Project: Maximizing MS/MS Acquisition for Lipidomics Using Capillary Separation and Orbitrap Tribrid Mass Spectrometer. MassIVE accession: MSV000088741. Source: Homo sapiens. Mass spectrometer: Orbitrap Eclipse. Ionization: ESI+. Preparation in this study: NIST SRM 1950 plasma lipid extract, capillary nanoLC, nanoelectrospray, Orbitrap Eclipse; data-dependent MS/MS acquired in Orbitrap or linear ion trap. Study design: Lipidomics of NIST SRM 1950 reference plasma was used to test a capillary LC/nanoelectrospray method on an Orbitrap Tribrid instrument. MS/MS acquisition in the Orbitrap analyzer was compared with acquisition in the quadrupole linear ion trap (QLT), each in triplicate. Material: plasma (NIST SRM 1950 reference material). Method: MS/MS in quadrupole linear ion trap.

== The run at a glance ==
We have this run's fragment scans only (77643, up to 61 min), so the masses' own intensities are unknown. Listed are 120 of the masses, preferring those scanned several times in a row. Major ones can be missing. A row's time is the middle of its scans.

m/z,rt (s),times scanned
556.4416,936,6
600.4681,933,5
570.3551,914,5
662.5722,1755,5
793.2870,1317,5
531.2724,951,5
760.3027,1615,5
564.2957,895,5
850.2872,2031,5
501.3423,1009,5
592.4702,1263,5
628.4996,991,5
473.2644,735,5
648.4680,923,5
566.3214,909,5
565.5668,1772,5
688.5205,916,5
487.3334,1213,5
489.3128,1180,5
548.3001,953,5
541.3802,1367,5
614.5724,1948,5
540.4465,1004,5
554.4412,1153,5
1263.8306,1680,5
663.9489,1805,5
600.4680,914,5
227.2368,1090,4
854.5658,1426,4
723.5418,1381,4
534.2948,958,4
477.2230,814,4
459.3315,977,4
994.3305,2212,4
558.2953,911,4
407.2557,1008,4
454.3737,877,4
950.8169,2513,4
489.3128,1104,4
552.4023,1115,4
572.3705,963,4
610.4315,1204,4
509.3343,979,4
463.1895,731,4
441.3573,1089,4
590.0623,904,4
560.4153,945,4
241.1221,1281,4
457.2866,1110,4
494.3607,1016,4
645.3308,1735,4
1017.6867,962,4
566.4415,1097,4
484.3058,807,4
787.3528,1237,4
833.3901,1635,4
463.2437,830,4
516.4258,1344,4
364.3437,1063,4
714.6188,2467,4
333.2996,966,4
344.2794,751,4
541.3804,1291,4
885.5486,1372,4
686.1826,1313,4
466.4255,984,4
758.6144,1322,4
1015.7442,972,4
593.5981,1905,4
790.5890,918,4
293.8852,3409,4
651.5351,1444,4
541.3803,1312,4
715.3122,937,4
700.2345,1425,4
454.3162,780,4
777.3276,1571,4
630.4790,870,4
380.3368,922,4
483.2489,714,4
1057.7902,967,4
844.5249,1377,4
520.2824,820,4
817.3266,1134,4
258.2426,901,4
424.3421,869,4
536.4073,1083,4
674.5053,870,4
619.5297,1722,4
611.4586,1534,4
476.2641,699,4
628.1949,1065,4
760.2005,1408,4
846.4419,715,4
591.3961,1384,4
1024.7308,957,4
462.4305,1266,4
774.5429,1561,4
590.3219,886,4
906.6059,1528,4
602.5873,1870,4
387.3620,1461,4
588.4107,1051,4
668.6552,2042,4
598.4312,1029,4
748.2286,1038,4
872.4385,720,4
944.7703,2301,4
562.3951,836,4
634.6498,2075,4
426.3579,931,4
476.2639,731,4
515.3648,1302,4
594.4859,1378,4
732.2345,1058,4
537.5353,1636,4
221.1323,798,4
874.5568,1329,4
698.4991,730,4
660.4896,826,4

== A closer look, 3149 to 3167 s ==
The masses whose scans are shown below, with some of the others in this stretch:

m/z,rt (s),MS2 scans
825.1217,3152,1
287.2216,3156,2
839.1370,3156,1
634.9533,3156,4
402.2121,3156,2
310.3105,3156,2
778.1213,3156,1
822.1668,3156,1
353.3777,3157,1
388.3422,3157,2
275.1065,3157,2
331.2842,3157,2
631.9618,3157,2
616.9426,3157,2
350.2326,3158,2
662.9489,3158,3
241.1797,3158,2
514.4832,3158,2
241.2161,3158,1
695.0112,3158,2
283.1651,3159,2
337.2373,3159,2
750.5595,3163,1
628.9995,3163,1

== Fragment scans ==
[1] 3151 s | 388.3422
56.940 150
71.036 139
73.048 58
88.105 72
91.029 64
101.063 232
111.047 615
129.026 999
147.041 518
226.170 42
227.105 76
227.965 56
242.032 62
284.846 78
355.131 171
Best ion formula, uncertain: C22H46NO4+. Much of the strong signal is not assigned to this ion.

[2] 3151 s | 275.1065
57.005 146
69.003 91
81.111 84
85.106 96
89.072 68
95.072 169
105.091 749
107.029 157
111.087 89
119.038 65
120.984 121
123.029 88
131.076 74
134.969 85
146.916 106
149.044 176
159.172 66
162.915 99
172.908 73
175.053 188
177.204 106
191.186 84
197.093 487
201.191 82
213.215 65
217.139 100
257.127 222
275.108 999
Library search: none. No formula scored well.

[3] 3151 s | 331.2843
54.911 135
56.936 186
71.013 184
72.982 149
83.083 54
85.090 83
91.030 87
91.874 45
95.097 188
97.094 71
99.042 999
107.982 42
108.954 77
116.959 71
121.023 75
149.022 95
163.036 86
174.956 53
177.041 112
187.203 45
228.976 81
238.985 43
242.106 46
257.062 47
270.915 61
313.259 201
Best ion formula, uncertain: C19H39O4+. This scan alone may not settle the call. Much of the strong signal is not assigned to this ion.

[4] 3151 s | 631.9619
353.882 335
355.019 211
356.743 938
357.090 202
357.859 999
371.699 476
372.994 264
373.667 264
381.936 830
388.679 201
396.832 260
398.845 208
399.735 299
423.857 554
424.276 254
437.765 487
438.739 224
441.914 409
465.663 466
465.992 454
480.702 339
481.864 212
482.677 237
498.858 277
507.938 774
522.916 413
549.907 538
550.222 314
Reads as inorganic or metal-containing ion.

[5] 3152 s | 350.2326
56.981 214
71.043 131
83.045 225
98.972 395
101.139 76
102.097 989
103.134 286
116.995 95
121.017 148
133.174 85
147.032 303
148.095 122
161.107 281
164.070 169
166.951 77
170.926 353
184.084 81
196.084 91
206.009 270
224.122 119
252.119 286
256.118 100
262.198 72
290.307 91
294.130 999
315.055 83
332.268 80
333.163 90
Best ion formula, uncertain: C20H32NO4+. Much of the strong signal is not assigned to this ion.

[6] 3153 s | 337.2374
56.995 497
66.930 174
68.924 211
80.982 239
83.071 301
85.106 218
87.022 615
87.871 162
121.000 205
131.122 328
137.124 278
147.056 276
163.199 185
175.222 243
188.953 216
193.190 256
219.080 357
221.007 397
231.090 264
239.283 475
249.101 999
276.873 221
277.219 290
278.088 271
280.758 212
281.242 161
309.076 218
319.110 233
Best ion formula, uncertain: C20H33O4+. Much of the strong signal is not assigned to this ion.

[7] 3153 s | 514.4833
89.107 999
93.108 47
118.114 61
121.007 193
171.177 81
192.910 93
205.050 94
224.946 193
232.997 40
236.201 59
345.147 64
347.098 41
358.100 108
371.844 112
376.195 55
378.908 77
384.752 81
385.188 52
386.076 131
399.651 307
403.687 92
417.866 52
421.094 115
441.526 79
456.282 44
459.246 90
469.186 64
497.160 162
Best ion formula, uncertain: C31H64NO4+. This scan alone may not settle the call. Much of the strong signal is not assigned to this ion.

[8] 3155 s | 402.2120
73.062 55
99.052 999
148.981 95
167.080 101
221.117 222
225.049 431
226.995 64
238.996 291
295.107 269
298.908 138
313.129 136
Reads as siloxane background ion. This scan alone may not settle the call.

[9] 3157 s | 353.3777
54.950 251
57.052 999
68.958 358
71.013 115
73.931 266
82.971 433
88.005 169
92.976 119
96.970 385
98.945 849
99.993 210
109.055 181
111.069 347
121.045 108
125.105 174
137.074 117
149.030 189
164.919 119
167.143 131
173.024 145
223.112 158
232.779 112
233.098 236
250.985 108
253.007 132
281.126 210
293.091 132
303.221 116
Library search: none. No formula scored well.

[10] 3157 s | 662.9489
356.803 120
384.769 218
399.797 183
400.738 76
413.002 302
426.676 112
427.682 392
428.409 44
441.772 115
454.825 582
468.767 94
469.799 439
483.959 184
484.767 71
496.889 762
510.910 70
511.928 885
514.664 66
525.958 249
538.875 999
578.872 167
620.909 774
Reads as inorganic or metal-containing ion.

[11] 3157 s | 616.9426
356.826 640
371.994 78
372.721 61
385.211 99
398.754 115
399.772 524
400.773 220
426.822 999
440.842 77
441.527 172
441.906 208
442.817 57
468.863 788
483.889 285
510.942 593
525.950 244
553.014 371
Reads as inorganic or metal-containing ion.

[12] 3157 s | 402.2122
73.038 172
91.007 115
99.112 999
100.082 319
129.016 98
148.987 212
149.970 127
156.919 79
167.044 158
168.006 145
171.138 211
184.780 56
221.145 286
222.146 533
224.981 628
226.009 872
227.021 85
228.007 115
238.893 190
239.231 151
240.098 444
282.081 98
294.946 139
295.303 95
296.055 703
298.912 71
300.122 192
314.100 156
Reads as siloxane background ion. This scan alone may not settle the call.

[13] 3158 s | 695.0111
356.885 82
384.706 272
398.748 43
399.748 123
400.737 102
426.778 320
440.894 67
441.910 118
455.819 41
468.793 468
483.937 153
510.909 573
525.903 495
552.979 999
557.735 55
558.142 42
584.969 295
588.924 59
Reads as inorganic or metal-containing ion.

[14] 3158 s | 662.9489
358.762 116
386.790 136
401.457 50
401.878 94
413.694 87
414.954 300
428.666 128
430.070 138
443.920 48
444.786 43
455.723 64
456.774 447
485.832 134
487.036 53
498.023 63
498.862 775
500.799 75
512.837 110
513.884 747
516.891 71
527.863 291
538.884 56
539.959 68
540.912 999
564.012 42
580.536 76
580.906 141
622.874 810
Reads as inorganic or metal-containing ion.

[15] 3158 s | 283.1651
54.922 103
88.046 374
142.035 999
Best ion formula, uncertain: C14H23N2O4+. This scan alone may not settle the call. Much of the strong signal is not assigned to this ion.

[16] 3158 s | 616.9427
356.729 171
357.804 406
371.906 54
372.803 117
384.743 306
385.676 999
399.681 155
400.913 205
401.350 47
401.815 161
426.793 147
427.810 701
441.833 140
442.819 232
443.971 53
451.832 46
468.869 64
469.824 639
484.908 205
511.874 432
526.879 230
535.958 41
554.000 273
Reads as inorganic or metal-containing ion.

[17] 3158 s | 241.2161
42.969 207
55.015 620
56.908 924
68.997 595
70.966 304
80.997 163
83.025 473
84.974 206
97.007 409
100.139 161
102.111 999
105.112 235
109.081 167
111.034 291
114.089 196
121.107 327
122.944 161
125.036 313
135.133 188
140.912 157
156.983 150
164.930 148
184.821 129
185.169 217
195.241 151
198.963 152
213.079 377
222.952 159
Best ion formula, uncertain: C15H29O2+. Much of the strong signal is not assigned to this ion.

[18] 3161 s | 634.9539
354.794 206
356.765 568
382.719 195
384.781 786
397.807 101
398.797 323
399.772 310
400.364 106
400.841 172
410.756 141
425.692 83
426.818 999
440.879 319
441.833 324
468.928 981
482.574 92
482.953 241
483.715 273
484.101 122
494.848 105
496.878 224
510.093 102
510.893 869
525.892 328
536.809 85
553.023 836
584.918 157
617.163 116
Reads as inorganic or metal-containing ion.

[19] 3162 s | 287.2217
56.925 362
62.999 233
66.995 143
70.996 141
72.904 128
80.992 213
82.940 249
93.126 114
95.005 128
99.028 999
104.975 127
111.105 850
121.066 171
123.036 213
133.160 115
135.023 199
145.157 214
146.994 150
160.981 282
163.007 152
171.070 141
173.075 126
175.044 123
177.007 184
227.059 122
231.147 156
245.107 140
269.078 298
Best ion formula, uncertain: C16H31O4+. Much of the strong signal is not assigned to this ion.

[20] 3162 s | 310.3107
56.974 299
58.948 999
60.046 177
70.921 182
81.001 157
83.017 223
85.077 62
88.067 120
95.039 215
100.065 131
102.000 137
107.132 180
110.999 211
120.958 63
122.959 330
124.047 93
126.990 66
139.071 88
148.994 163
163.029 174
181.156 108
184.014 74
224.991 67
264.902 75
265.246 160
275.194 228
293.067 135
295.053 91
Best ion formula, uncertain: C20H40NO+. Much of the strong signal is not assigned to this ion.

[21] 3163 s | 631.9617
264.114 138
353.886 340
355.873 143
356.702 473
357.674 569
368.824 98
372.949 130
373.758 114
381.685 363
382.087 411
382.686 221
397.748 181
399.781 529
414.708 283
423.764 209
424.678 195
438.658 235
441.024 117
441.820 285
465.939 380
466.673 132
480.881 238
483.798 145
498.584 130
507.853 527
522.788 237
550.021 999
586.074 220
Reads as inorganic or metal-containing ion.

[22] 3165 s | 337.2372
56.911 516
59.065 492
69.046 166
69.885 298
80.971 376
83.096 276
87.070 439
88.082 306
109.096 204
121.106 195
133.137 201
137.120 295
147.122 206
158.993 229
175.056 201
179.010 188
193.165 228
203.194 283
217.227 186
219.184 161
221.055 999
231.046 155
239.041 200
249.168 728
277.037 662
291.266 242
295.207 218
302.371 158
Best ion formula, uncertain: C20H33O4+. Much of the strong signal is not assigned to this ion.

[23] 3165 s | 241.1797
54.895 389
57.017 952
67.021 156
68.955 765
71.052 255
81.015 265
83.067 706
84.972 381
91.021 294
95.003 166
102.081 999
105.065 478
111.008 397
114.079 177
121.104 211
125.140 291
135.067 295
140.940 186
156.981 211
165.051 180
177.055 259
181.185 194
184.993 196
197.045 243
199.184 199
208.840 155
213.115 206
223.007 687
Best ion formula, uncertain: C14H25O3+. Another ion of the same compound would help confirm this. Much of the strong signal is not assigned to this ion.

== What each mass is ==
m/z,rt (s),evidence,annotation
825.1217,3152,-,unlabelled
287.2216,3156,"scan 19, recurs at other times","tentatively C16H31O4+ (the spectrum may be mixed) (perhaps background, or a peak's tail)"
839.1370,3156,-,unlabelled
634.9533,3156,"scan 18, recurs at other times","probably an inorganic or metal-containing ion (perhaps background, or a peak's tail)"
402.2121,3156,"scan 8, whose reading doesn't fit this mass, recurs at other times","unlabelled (perhaps background, or a peak's tail)"
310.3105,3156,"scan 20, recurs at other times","tentatively C20H40NO+ (the spectrum may be mixed) (perhaps background, or a peak's tail)"
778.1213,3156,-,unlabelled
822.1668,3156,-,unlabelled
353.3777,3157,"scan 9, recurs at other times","unlabelled (perhaps background, or a peak's tail)"
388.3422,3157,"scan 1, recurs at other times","tentatively C22H46NO4+ (the spectrum may be mixed) (perhaps background, or a peak's tail)"
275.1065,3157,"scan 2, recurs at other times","unlabelled (perhaps background, or a peak's tail)"
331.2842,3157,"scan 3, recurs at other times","tentatively C19H39O4+ (the spectrum may be mixed) (perhaps background, or a peak's tail)"
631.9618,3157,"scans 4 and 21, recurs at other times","probably an inorganic or metal-containing ion (perhaps background, or a peak's tail)"
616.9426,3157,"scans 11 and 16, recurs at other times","probably an inorganic or metal-containing ion (perhaps background, or a peak's tail)"
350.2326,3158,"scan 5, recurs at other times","tentatively C20H32NO4+ (the spectrum may be mixed) (perhaps background, or a peak's tail)"
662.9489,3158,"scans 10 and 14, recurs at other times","probably an inorganic or metal-containing ion (perhaps background, or a peak's tail)"
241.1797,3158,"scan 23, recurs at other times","tentatively C14H25O3+ (the spectrum may be mixed) (perhaps background, or a peak's tail)"
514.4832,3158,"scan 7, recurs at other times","tentatively C31H64NO4+ (the spectrum may be mixed) (perhaps background, or a peak's tail)"
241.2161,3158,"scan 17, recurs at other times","tentatively C15H29O2+ (the spectrum may be mixed) (perhaps background, or a peak's tail)"
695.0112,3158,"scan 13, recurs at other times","probably an inorganic or metal-containing ion (perhaps background, or a peak's tail)"
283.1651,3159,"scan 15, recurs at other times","tentatively C14H23N2O4+ (the spectrum may be mixed) (perhaps background, or a peak's tail)"
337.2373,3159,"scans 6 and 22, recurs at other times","tentatively C20H33O4+ (the spectrum may be mixed) (perhaps background, or a peak's tail)"
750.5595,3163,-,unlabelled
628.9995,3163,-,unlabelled